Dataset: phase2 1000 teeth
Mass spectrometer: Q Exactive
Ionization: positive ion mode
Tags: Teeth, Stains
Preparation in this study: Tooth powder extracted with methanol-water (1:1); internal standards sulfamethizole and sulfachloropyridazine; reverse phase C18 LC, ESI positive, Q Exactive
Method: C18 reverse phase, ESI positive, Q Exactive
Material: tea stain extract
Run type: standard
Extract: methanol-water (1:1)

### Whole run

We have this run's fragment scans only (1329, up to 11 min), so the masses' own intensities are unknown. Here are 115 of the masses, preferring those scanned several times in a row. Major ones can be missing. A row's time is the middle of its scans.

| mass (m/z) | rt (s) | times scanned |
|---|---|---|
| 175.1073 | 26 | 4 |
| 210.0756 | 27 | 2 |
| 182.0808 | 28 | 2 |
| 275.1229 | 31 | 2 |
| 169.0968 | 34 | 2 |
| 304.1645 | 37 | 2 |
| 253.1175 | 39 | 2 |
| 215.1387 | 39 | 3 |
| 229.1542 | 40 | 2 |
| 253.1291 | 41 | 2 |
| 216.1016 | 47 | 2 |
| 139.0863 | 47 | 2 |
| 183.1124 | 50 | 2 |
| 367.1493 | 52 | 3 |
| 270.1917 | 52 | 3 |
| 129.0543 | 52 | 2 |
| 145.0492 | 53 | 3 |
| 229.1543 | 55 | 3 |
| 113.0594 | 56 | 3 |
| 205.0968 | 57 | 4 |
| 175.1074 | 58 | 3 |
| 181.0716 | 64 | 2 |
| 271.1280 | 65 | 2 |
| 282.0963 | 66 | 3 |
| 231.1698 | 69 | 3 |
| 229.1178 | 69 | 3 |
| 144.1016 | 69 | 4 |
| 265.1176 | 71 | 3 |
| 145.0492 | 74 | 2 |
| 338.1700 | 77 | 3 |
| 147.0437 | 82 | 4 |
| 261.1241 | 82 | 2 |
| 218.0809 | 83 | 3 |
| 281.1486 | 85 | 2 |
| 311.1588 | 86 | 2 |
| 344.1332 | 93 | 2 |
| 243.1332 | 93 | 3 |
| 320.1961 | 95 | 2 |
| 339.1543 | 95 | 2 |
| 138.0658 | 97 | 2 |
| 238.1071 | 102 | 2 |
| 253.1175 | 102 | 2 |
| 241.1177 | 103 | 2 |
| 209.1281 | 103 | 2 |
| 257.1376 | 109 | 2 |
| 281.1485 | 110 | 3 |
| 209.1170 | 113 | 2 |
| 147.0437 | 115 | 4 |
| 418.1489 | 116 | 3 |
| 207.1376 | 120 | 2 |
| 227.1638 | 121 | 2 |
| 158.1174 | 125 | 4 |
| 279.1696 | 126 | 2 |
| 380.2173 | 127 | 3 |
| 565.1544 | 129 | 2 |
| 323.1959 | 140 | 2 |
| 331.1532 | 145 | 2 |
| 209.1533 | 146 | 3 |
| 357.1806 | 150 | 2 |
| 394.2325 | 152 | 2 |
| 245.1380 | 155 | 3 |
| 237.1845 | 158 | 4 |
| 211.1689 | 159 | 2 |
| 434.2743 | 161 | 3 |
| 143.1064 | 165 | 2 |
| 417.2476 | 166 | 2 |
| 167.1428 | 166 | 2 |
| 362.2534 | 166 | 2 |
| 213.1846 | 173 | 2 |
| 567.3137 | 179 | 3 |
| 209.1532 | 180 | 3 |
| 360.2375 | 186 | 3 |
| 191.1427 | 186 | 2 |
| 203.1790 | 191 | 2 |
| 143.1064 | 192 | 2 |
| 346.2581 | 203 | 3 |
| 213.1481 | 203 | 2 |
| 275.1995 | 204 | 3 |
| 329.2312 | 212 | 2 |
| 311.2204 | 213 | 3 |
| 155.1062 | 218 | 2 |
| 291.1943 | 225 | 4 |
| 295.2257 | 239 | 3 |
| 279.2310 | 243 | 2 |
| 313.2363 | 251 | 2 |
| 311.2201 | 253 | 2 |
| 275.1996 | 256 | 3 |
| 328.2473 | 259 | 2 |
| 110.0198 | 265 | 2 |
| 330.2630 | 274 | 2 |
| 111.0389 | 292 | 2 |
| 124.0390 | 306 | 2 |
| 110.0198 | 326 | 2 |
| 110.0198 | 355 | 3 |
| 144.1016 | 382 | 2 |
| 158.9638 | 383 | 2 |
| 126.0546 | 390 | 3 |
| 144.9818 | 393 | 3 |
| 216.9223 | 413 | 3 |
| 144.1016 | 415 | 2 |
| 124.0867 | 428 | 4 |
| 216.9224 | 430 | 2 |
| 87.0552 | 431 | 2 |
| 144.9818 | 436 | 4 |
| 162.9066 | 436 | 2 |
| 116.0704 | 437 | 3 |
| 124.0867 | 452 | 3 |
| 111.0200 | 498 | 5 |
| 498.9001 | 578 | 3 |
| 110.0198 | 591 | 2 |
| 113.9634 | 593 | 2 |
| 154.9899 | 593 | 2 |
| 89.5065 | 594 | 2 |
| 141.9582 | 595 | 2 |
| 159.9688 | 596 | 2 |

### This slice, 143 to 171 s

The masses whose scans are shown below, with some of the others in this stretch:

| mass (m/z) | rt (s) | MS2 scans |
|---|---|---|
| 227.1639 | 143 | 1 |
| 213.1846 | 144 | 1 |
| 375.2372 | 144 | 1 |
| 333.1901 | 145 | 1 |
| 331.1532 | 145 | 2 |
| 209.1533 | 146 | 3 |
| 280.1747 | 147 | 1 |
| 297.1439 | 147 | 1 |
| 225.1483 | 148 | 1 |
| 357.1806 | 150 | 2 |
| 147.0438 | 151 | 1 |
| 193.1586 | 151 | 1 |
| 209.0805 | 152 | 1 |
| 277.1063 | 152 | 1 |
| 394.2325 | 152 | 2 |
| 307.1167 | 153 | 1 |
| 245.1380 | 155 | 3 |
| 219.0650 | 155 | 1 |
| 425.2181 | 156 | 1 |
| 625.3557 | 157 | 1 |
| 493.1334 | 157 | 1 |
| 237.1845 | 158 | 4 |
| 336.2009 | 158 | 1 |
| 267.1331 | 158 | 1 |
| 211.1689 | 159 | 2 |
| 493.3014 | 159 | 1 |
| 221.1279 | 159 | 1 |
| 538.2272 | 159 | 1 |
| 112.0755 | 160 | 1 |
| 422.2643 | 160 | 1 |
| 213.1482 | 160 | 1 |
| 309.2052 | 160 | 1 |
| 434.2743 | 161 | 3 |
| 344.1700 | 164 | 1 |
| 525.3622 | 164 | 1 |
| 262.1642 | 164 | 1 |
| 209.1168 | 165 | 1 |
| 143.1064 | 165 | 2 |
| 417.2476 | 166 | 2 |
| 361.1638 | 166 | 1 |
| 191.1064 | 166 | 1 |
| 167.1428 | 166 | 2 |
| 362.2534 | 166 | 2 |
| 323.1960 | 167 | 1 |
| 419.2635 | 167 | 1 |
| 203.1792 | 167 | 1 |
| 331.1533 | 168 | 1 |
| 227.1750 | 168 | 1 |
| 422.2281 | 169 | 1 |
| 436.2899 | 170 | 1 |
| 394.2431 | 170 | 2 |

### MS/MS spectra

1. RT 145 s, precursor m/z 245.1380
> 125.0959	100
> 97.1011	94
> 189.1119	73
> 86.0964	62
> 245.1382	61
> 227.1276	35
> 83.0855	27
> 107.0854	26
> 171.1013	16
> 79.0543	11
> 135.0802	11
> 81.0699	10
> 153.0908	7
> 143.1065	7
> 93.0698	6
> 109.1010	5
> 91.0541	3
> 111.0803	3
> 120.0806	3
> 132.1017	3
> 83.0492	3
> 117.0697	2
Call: Losses from the precursor: H2O to 227.1276, C6H10O5 to 83.0855. Fragments with one fitting formula: 171.1013 C9H15O3+, 143.1065 C8H15O2+, 125.0959 C8H13O+, 107.0854 C8H11+, 97.1011 C7H13+, 93.0698 C7H9+, 86.0964 C5H12N+, 83.0855 C6H11+, 81.0699 C6H9+, 79.0543 C6H7+.

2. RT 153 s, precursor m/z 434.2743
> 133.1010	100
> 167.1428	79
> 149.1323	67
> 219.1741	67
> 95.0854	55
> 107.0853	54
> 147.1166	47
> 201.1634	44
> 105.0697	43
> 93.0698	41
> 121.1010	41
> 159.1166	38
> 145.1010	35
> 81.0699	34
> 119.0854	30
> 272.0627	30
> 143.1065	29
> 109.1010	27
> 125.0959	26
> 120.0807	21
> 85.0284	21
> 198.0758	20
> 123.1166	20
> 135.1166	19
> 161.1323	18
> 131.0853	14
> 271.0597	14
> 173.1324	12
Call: Ion formula C21H40NO8+; adduct and structure open.
Peak assignments:
81.0699 C6H9+
85.0284 C4H5O2+
93.0698 C7H9+
95.0854 C7H11+
105.0697 C8H9+
107.0853 C8H11+
109.1010 C8H13+
119.0854 C9H11+
121.1010 C9H13+
123.1166 C9H15+
125.0959 C8H13O+
131.0853 C10H11+
133.1010 C10H13+
135.1166 C10H15+
143.1065 C8H15O2+
145.1010 C11H13+
147.1166 C11H15+
149.1323 C11H17+
159.1166 C12H15+
161.1323 C12H17+
167.1428 C11H19O+
173.1324 C13H17+
198.0758 C9H12NO4+
201.1634 C15H21+
219.1741 C15H23O+

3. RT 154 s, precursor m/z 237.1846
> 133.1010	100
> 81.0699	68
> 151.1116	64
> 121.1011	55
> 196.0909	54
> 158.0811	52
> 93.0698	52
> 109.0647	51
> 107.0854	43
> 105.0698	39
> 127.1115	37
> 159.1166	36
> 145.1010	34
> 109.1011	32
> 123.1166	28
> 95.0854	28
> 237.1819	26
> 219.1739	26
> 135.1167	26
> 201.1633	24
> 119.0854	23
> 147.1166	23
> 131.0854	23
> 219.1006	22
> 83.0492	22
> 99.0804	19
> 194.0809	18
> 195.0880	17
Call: Ion formula C15H25O2+; adduct and structure open.
Peak assignments:
81.0699 C6H9+
83.0492 C5H7O+
93.0698 C7H9+
95.0854 C7H11+
99.0804 C6H11O+
105.0698 C8H9+
107.0854 C8H11+
109.0647 C7H9O+
109.1011 C8H13+
119.0854 C9H11+
121.1011 C9H13+
123.1166 C9H15+
127.1115 C8H15O+
133.1010 C10H13+
135.1167 C10H15+
147.1166 C11H15+ (loss of C4H10O2)
151.1116 C10H15O+ (loss of C5H10O)
159.1166 C12H15+
201.1633 C15H21+ (loss of 2 H2O)
219.1739 C15H23O+ (loss of H2O)
237.1819 precursor

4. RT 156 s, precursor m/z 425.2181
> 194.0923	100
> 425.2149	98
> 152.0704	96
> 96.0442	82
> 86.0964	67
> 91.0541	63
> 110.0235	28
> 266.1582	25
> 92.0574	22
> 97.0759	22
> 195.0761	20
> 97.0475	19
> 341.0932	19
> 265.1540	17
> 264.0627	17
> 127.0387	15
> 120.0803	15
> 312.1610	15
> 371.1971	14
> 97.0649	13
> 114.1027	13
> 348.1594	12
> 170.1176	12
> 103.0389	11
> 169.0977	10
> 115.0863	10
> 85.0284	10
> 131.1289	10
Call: Formula candidates: C23H29N4O4+, score 0.10. Fragments with one fitting formula: 170.1176 C9H16NO2+, 152.0704 C8H10NO2+, 131.1289 C5H15N4+, 127.0387 C6H7O3+, 120.0803 C8H10N+, 115.0863 C5H11N2O+, 114.1027 C5H12N3+, 110.0235 C5H4NO2+, 103.0389 C4H7O3+, 97.0759 C5H9N2+, 97.0649 C6H9O+, 96.0442 C5H6NO+, 91.0541 C7H7+, 86.0964 C5H12N+, 85.0284 C4H5O2+.

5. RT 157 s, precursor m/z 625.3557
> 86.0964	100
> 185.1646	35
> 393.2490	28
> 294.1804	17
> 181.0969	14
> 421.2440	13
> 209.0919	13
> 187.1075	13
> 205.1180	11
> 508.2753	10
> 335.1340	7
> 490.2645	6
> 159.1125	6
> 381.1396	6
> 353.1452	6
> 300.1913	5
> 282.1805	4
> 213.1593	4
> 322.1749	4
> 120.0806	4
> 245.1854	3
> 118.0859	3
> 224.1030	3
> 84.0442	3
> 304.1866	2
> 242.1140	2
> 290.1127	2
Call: Ion formula probably C29H49N6O9+. This ion alone may not settle the call.
Peak assignments:
86.0964 C5H12N+
159.1125 C7H15N2O2+
181.0969 C9H13N2O2+
185.1646 C10H21N2O+
187.1075 C8H15N2O3+
205.1180 C8H17N2O4+
209.0919 C10H13N2O3+
213.1593 C11H21N2O2+
282.1805 C14H24N3O3+
294.1804 C15H24N3O3+
300.1913 C14H26N3O4+
353.1452 C15H21N4O6+
381.1396 C16H21N4O7+
490.2645 C24H36N5O6+
508.2753 C24H38N5O7+

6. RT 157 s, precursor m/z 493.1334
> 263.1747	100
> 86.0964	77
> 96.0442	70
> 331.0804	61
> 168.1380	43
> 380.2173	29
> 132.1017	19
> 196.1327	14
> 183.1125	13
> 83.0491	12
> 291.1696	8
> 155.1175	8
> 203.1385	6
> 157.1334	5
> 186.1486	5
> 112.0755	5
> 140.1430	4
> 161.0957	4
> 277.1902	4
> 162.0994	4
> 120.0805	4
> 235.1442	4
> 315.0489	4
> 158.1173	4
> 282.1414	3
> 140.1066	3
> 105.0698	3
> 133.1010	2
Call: Losses from the precursor: C6H10O5 to 331.0804. Fragments with one fitting formula: 168.1380 C10H18NO+, 157.1334 C8H17N2O+, 155.1175 C8H15N2O+, 132.1017 C6H14NO2+, 96.0442 C5H6NO+, 86.0964 C5H12N+, 83.0491 C5H7O+.

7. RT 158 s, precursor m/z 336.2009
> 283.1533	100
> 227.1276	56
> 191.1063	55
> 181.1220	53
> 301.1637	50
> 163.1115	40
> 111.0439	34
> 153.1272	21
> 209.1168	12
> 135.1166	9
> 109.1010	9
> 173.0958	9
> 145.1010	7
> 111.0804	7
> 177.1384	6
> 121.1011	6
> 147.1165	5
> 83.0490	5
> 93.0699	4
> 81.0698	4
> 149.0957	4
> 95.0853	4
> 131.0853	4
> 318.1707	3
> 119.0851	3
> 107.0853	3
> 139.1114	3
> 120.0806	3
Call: A weak lead: MG 12:2;O3, C15H26O7, [M+NH4]+.
Peak assignments:
83.0490 C5H7O+
93.0699 C7H9+
109.1010 C8H13+
111.0439 C6H7O2+
111.0804 C7H11O+
121.1011 C9H13+
135.1166 C10H15+
145.1010 C11H13+
147.1165 C11H15+
153.1272 C10H17O+
163.1115 C11H15O+
173.0958 C12H13O+
181.1220 C11H17O2+
191.1063 C12H15O2+
209.1168 C12H17O3+
227.1276 C12H19O4+
283.1533 C15H23O5+ (loss of 2 H2O + NH3)
301.1637 C15H25O6+ (loss of H2O + NH3)

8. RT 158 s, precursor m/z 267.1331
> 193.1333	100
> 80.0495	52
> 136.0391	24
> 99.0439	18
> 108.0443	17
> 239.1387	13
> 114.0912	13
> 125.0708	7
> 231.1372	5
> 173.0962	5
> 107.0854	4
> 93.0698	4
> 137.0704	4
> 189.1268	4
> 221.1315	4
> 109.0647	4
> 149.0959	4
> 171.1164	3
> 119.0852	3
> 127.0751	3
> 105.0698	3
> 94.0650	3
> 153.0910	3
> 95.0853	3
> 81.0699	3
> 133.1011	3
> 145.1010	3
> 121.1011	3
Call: C13H19N2O4+; most likely C13H18N2O4 as [M+H]+. No structure assigned.
Peak assignments:
80.0495 C5H6N+
93.0698 C7H9+
99.0439 C5H7O2+
107.0854 C8H11+
108.0443 C6H6NO+
114.0912 C6H12NO+
125.0708 C6H9N2O+
136.0391 C7H6NO2+
137.0704 C7H9N2O+
173.0962 C12H13O+ (loss of CH6N2O3)
193.1333 C11H17N2O+ (loss of C2H2O3)
239.1387 C12H19N2O3+ (loss of CO)

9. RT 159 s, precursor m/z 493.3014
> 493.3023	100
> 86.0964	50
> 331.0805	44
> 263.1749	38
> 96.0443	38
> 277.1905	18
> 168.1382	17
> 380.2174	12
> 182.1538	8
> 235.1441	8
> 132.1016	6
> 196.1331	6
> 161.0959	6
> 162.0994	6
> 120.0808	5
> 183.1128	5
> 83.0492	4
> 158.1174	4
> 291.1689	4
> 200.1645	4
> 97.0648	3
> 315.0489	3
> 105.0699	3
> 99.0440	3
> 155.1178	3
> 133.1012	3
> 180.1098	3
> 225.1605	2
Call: Fragments with one fitting formula: 168.1382 C10H18NO+, 158.1174 C8H16NO2+, 155.1178 C8H15N2O+, 133.1012 C10H13+, 132.1016 C6H14NO2+, 120.0808 C8H10N+, 105.0699 C8H9+, 99.0440 C5H7O2+, 97.0648 C6H9O+, 96.0443 C5H6NO+, 86.0964 C5H12N+, 83.0492 C5H7O+.

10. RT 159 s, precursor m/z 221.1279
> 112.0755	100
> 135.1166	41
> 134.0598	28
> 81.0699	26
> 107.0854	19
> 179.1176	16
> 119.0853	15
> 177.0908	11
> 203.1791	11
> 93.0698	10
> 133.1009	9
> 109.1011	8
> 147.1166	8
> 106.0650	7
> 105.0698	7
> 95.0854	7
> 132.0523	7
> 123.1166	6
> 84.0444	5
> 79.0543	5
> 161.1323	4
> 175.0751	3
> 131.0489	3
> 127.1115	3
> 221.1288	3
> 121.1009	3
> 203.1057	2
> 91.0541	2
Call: Ion formula probably C12H17N2O2+.
Peak assignments:
79.0543 C6H7+
81.0699 C6H9+
84.0444 C4H6NO+
93.0698 C7H9+
95.0854 C7H11+
105.0698 C8H9+
106.0650 C7H8N+
107.0854 C8H11+
109.1011 C8H13+
112.0755 C6H10NO+
119.0853 C9H11+
123.1166 C9H15+ (loss of C3H2N2O2)
133.1009 C10H13+ (loss of C2H4N2O2)
134.0598 C8H8NO+ (loss of C4H9NO)
135.1166 C10H15+ (loss of C2H2N2O2)
147.1166 C11H15+ (loss of CH2N2O2)
177.0908 C11H13O2+ (loss of CH4N2)
179.1176 C10H15N2O+ (loss of C2H2O)
221.1288 precursor

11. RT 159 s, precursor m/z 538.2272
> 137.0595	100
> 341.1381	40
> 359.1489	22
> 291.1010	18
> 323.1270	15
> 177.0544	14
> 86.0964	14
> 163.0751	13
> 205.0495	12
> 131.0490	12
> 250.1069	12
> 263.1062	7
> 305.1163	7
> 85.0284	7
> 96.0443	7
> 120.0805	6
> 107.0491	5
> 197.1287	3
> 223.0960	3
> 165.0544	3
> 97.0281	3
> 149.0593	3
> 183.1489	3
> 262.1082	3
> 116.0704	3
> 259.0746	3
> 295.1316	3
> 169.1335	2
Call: [M+NH4]+ of C26H32O11; a weak lead is Matairesinoside, COc1cc(CC2COC(=O)C2Cc2ccc(OC3OC(CO)C(O)C(O)C3O)c(OC)c2)ccc1O or something close to it.
Peak assignments:
85.0284 C4H5O2+
107.0491 C7H7O+
131.0490 C9H7O+
137.0595 C8H9O2+
163.0751 C10H11O2+
177.0544 C10H9O3+
205.0495 C11H9O4+
250.1069 C13H16NO4+
263.1062 C18H15O2+
291.1010 C19H15O3+
341.1381 C20H21O5+
359.1489 C20H23O6+

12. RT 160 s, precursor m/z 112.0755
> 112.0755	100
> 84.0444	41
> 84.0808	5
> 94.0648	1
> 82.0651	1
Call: Ion formula C6H10NO+; adduct and structure open.
Peak assignments:
84.0444 C4H6NO+ (loss of C2H4)
84.0808 C5H10N+ (loss of CO)
112.0755 precursor

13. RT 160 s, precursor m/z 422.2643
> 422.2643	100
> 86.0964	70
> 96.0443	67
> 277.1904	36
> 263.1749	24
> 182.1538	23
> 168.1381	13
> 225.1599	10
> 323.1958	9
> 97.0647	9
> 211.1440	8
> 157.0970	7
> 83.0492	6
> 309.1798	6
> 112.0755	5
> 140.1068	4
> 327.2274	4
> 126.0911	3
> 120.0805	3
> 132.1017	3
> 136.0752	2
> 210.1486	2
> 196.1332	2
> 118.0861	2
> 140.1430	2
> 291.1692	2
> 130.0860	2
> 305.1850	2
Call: Formula candidates: C22H36N3O5+, score 0.77. The first would be C22H35N3O5 as [M+H]+. Under C22H36N3O5+: assigned ions: 327.2274 C17H31N2O4+, 323.1958 C17H27N2O4+, 309.1798 C16H25N2O4+, 277.1904 C16H25N2O2+, 263.1749 C15H23N2O2+, 225.1599 C12H21N2O2+, 211.1440 C11H19N2O2+, 182.1538 C11H20NO+, 168.1381 C10H18NO+, 157.0970 C7H13N2O2+, 140.1068 C8H14NO+, 126.0911 C7H12NO+, 120.0805 C8H10N+, 112.0755 C6H10NO+, 97.0647 C6H9O+, 96.0443 C5H6NO+, 86.0964 C5H12N+, 83.0492 C5H7O+.

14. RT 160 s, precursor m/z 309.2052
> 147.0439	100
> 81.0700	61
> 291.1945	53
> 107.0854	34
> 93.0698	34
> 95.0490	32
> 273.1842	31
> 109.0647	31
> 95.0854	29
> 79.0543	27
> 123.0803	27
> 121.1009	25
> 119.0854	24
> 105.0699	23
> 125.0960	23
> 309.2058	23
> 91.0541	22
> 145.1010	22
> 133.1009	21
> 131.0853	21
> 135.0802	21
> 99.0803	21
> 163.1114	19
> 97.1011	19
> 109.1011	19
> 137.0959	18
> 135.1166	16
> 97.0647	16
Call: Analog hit: FA 18:3;O2 | [M+H-H2O]+ | delta +15.9949 | +O. Ion formula C18H29O4+. Treat the relationship as a lead only.
Peak assignments:
79.0543 C6H7+
81.0700 C6H9+
91.0541 C7H7+
93.0698 C7H9+
95.0490 C6H7O+
95.0854 C7H11+
97.0647 C6H9O+
97.1011 C7H13+
99.0803 C6H11O+
105.0699 C8H9+
107.0854 C8H11+
109.0647 C7H9O+
109.1011 C8H13+
119.0854 C9H11+
121.1009 C9H13+
123.0803 C8H11O+
125.0960 C8H13O+
131.0853 C10H11+
133.1009 C10H13+
135.0802 C9H11O+
135.1166 C10H15+
137.0959 C9H13O+
145.1010 C11H13+
163.1114 C11H15O+
291.1945 C18H27O3+ (loss of H2O)
309.2058 precursor

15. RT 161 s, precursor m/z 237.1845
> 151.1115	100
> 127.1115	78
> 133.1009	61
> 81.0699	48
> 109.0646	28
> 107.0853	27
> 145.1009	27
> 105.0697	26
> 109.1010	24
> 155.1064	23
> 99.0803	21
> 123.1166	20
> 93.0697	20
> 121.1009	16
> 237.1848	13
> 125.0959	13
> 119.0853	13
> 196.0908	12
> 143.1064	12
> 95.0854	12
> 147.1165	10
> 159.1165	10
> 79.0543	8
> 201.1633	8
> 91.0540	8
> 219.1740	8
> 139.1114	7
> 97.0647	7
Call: Ion formula C15H25O2+; adduct and structure open.
Peak assignments:
79.0543 C6H7+
81.0699 C6H9+
91.0540 C7H7+
93.0697 C7H9+
95.0854 C7H11+
97.0647 C6H9O+
99.0803 C6H11O+
105.0697 C8H9+
107.0853 C8H11+
109.0646 C7H9O+
109.1010 C8H13+
119.0853 C9H11+
121.1009 C9H13+
123.1166 C9H15+
125.0959 C8H13O+
127.1115 C8H15O+
133.1009 C10H13+
139.1114 C9H15O+ (loss of C6H10O)
143.1064 C8H15O2+ (loss of C7H10)
147.1165 C11H15+ (loss of C4H10O2)
151.1115 C10H15O+ (loss of C5H10O)
155.1064 C9H15O2+ (loss of C6H10)
159.1165 C12H15+
201.1633 C15H21+ (loss of 2 H2O)
219.1740 C15H23O+ (loss of H2O)
237.1848 precursor

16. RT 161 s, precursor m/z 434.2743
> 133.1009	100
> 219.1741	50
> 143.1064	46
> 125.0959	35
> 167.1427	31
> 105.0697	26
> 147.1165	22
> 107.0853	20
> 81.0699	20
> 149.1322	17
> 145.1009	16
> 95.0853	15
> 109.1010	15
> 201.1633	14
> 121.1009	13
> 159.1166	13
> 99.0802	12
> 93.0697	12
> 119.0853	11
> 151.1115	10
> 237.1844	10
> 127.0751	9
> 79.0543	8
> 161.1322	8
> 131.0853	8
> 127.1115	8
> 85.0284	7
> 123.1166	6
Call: C21H40NO8+; most likely C21H36O8 as [M+NH4]+. No structure assigned.
Peak assignments:
79.0543 C6H7+
81.0699 C6H9+
85.0284 C4H5O2+
93.0697 C7H9+
95.0853 C7H11+
99.0802 C6H11O+
105.0697 C8H9+
107.0853 C8H11+
109.1010 C8H13+
119.0853 C9H11+
121.1009 C9H13+
123.1166 C9H15+
125.0959 C8H13O+
127.0751 C7H11O2+
127.1115 C8H15O+
131.0853 C10H11+
133.1009 C10H13+
143.1064 C8H15O2+
145.1009 C11H13+
147.1165 C11H15+
149.1322 C11H17+
151.1115 C10H15O+
159.1166 C12H15+
161.1322 C12H17+
167.1427 C11H19O+
201.1633 C15H21+
219.1741 C15H23O+
237.1844 C15H25O2+

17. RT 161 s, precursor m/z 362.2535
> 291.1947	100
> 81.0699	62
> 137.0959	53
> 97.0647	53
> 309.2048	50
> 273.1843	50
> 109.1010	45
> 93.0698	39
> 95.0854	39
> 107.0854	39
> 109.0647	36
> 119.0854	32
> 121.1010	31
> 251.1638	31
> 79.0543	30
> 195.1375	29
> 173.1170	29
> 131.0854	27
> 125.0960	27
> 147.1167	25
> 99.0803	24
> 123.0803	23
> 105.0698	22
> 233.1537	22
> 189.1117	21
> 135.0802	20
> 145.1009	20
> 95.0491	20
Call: C18H36NO6+; most likely C18H32O6 as [M+NH4]+. No structure assigned.
Ranked candidates for C18H32O6 [M+NH4]+:
delta14-10-PhytoF, CCC(O)C=CC1OC(C(O)CCCCCCCC(=O)O)CC1O, p=0.13
delta14-9-PhytoF, CCC(O)C=CC(O)C1CC(O)C(CCCCCCCC(=O)O)O1, p=0.09
delta10-13-PhytoF, CCC1OC(C(O)C=CC(O)CCCCCCCC(=O)O)CC1O, p=0.04
FA 18:2+4O, CCC(O)C1CC(O)C(C=CC(O)CCCCCCCC(=O)O)O1, p=0.04
not listed, p=0.70
Peak assignments:
79.0543 C6H7+
81.0699 C6H9+
93.0698 C7H9+
95.0491 C6H7O+
95.0854 C7H11+
97.0647 C6H9O+
99.0803 C6H11O+
105.0698 C8H9+
107.0854 C8H11+
109.0647 C7H9O+
109.1010 C8H13+
119.0854 C9H11+
121.1010 C9H13+
123.0803 C8H11O+
125.0960 C8H13O+
131.0854 C10H11+
135.0802 C9H11O+
137.0959 C9H13O+
145.1009 C11H13+
147.1167 C11H15+
173.1170 C9H17O3+
189.1117 C9H17O4+
195.1375 C12H19O2+
233.1537 C15H21O2+
251.1638 C15H23O3+
273.1843 C18H25O2+
291.1947 C18H27O3+
309.2048 C18H29O4+ (loss of 2 H2O + NH3)

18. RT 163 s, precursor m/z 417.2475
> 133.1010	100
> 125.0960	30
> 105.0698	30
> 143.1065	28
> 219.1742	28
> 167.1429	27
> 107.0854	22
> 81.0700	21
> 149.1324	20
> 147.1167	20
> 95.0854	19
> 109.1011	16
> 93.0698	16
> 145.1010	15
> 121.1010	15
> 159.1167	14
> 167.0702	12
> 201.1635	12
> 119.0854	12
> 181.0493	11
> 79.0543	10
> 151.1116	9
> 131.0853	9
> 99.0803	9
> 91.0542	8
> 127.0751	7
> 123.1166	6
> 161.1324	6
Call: Comes out with scan 16, and together they fit one molecule, C21H36O8, as [M+NH4]+ there and [M+H]+ here. So this ion is probably C21H37O8+.
Peak assignments:
79.0543 C6H7+
81.0700 C6H9+
91.0542 C7H7+
93.0698 C7H9+
95.0854 C7H11+
99.0803 C6H11O+
105.0698 C8H9+
107.0854 C8H11+
109.1011 C8H13+
119.0854 C9H11+
121.1010 C9H13+
123.1166 C9H15+
125.0960 C8H13O+
127.0751 C7H11O2+
131.0853 C10H11+
133.1010 C10H13+
143.1065 C8H15O2+
145.1010 C11H13+
147.1167 C11H15+
149.1324 C11H17+
151.1116 C10H15O+
159.1167 C12H15+
161.1324 C12H17+
167.0702 C9H11O3+
167.1429 C11H19O+
181.0493 C9H9O4+
201.1635 C15H21+
219.1742 C15H23O+

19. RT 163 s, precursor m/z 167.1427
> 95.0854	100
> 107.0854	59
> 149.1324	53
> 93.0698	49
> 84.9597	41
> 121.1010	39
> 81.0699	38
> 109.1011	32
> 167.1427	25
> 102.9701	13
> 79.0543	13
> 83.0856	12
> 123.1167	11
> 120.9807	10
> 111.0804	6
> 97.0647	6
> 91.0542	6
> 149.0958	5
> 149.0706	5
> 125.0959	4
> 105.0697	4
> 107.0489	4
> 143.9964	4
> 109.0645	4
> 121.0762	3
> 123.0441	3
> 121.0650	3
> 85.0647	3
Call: Ion formula C11H19O+; adduct and structure open.
Peak assignments:
79.0543 C6H7+ (loss of C5H12O)
81.0699 C6H9+ (loss of C5H10O)
83.0856 C6H11+ (loss of C5H8O)
91.0542 C7H7+
93.0698 C7H9+ (loss of C4H10O)
95.0854 C7H11+ (loss of C4H8O)
97.0647 C6H9O+ (loss of C5H10)
105.0697 C8H9+
107.0854 C8H11+ (loss of C3H8O)
109.1011 C8H13+ (loss of C3H6O)
111.0804 C7H11O+ (loss of C4H8)
121.1010 C9H13+ (loss of C2H6O)
123.1167 C9H15+ (loss of C2H4O)
125.0959 C8H13O+ (loss of C3H6)
149.1324 C11H17+ (loss of H2O)
167.1427 precursor

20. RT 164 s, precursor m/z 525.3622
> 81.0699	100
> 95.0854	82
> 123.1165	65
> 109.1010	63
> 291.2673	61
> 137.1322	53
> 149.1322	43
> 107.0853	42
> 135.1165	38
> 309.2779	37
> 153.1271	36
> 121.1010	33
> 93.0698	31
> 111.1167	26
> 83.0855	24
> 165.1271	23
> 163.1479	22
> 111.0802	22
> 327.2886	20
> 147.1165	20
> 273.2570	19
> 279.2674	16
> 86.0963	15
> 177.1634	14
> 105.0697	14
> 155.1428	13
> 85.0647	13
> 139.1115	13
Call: Fragments with one fitting formula: 165.1271 C11H17O+, 163.1479 C12H19+, 155.1428 C10H19O+, 153.1271 C10H17O+, 149.1322 C11H17+, 147.1165 C11H15+, 139.1115 C9H15O+, 137.1322 C10H17+, 135.1165 C10H15+, 123.1165 C9H15+, 121.1010 C9H13+, 111.1167 C8H15+, 111.0802 C7H11O+, 109.1010 C8H13+, 107.0853 C8H11+, 105.0697 C8H9+, 95.0854 C7H11+, 93.0698 C7H9+, 86.0963 C5H12N+, 85.0647 C5H9O+, 83.0855 C6H11+, 81.0699 C6H9+.

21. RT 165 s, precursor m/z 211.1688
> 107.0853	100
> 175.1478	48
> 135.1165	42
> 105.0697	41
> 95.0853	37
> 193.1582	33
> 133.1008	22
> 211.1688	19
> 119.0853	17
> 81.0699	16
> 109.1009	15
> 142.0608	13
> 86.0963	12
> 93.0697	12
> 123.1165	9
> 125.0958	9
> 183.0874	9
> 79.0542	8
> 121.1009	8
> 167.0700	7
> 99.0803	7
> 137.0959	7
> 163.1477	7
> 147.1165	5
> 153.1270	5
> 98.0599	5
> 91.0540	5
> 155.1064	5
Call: Losses from the precursor: H2O to 193.1582, 2 H2O to 175.1478. Fragments with one fitting formula: 163.1477 C12H19+, 153.1270 C10H17O+, 137.0959 C9H13O+, 135.1165 C10H15+, 125.0958 C8H13O+, 123.1165 C9H15+, 121.1009 C9H13+, 109.1009 C8H13+, 107.0853 C8H11+, 99.0803 C6H11O+, 95.0853 C7H11+, 93.0697 C7H9+, 81.0699 C6H9+, 79.0542 C6H7+.

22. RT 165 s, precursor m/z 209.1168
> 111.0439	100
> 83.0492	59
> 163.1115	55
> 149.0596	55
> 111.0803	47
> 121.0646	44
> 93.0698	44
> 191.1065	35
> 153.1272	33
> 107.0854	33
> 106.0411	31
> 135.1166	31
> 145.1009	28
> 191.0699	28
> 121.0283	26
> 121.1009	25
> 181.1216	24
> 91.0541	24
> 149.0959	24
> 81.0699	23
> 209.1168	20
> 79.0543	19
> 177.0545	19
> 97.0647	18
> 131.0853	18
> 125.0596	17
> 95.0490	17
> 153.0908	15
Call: Ion formula C12H17O3+; adduct and structure open. Possibly formed in the source.
Peak assignments:
79.0543 C6H7+
81.0699 C6H9+
83.0492 C5H7O+
91.0541 C7H7+
93.0698 C7H9+
95.0490 C6H7O+
97.0647 C6H9O+
106.0411 C7H6O+•
107.0854 C8H11+
111.0439 C6H7O2+ (loss of C6H10O)
111.0803 C7H11O+ (loss of C5H6O2)
121.0283 C7H5O2+ (loss of C5H12O)
121.0646 C8H9O+ (loss of C4H8O2)
121.1009 C9H13+ (loss of C3H4O3)
125.0596 C7H9O2+ (loss of C5H8O)
131.0853 C10H11+ (loss of C2H6O3)
135.1166 C10H15+ (loss of C2H2O3)
145.1009 C11H13+ (loss of CH2O2 + H2O)
149.0596 C9H9O2+ (loss of C3H8O)
149.0959 C10H13O+ (loss of C2H4O2)
153.0908 C9H13O2+ (loss of C3H4O)
153.1272 C10H17O+ (loss of C2O2)
163.1115 C11H15O+ (loss of CH2O2)
181.1216 C11H17O2+ (loss of CO)
191.1065 C12H15O2+ (loss of H2O)
209.1168 precursor

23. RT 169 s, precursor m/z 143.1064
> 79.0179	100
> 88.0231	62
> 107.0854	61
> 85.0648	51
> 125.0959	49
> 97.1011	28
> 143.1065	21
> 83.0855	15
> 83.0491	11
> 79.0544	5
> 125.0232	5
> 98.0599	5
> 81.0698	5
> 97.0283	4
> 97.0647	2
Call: C8H15O2+; most likely C8H14O2 as [M+H]+. No structure assigned.
Peak assignments:
79.0544 C6H7+
81.0698 C6H9+ (loss of C2H6O2)
83.0491 C5H7O+ (loss of C3H8O)
83.0855 C6H11+ (loss of C2H4O2)
85.0648 C5H9O+ (loss of C3H6O)
97.1011 C7H13+ (loss of CH2O2)
107.0854 C8H11+ (loss of 2 H2O)
125.0959 C8H13O+ (loss of H2O)
143.1065 precursor

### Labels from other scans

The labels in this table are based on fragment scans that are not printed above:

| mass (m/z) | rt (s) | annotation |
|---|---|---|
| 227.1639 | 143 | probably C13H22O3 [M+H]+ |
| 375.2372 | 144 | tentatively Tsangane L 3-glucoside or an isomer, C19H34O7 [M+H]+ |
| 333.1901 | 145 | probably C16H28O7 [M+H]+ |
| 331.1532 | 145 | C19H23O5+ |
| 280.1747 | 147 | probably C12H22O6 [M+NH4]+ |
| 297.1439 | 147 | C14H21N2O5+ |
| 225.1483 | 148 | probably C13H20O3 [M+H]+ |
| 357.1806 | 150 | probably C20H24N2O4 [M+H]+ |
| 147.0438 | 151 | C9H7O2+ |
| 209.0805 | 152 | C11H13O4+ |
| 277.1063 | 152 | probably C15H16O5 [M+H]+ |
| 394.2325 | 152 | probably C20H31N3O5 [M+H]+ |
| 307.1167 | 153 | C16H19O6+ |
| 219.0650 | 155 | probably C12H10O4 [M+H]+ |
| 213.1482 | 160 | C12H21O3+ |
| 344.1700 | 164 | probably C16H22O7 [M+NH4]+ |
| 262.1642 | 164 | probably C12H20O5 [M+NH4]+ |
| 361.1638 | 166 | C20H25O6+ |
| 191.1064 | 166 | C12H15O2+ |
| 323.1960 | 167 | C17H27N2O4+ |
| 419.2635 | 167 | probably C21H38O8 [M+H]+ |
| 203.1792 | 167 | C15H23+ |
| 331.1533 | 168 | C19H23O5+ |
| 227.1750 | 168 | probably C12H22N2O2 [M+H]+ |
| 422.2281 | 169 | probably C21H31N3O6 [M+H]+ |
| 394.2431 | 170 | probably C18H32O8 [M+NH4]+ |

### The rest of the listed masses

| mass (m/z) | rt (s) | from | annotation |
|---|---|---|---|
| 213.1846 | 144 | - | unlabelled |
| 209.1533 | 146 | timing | probably [M+H-H2O]+ of the molecule that gives 227.1639 (C13H22O3) |
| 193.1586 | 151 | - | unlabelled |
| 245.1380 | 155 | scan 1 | unlabelled |
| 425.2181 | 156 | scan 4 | unlabelled |
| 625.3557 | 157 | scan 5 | tentatively C29H49N6O9+ |
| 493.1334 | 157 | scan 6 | unlabelled |
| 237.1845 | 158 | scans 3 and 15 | C15H25O2+ |
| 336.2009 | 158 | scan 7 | tentatively MG 12:2;O3, C15H26O7 [M+NH4]+ |
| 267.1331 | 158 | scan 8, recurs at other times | probably C13H18N2O4 [M+H]+ (perhaps background, or a peak's tail) |
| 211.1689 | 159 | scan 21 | unlabelled |
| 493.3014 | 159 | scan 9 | unlabelled |
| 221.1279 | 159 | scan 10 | tentatively C12H17N2O2+ |
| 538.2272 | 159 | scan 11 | tentatively Matairesinoside or an isomer, C26H32O11 [M+NH4]+ |
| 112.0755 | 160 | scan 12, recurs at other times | C6H10NO+ (perhaps background, or a peak's tail) |
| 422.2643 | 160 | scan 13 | unlabelled |
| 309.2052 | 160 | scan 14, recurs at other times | C18H29O4+ (perhaps background, or a peak's tail) |
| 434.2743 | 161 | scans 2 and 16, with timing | probably [M+NH4]+ of the molecule that gives 417.2476 (C21H36O8) |
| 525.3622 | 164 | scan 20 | unlabelled |
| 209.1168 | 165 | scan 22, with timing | probably [M+H-2H2O]+ of the molecule that gives 262.1642 (C12H20O5) |
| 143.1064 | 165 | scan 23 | probably C8H14O2 [M+H]+ |
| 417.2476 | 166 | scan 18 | probably C21H36O8 [M+H]+ |
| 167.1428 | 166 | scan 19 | C11H19O+ |
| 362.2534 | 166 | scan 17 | probably C18H32O6 [M+NH4]+ |
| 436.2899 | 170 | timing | probably [M+NH4]+ of the molecule that gives 419.2635 (C21H38O8) |

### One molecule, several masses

- At 143 s, 2 masses probably come from one molecule, C13H22O3: 227.1639 [M+H]+ and 209.1533 [M+H-H2O]+.
- At 164 s, 2 masses probably come from one molecule, C12H20O5: 262.1642 [M+NH4]+ and 209.1168 [M+H-2H2O]+.
- At 166 s, 2 masses probably come from one molecule, C21H36O8: 417.2476 [M+H]+ and 434.2743 [M+NH4]+.
- At 167 s, 2 masses probably come from one molecule, C21H38O8: 419.2635 [M+H]+ and 436.2899 [M+NH4]+.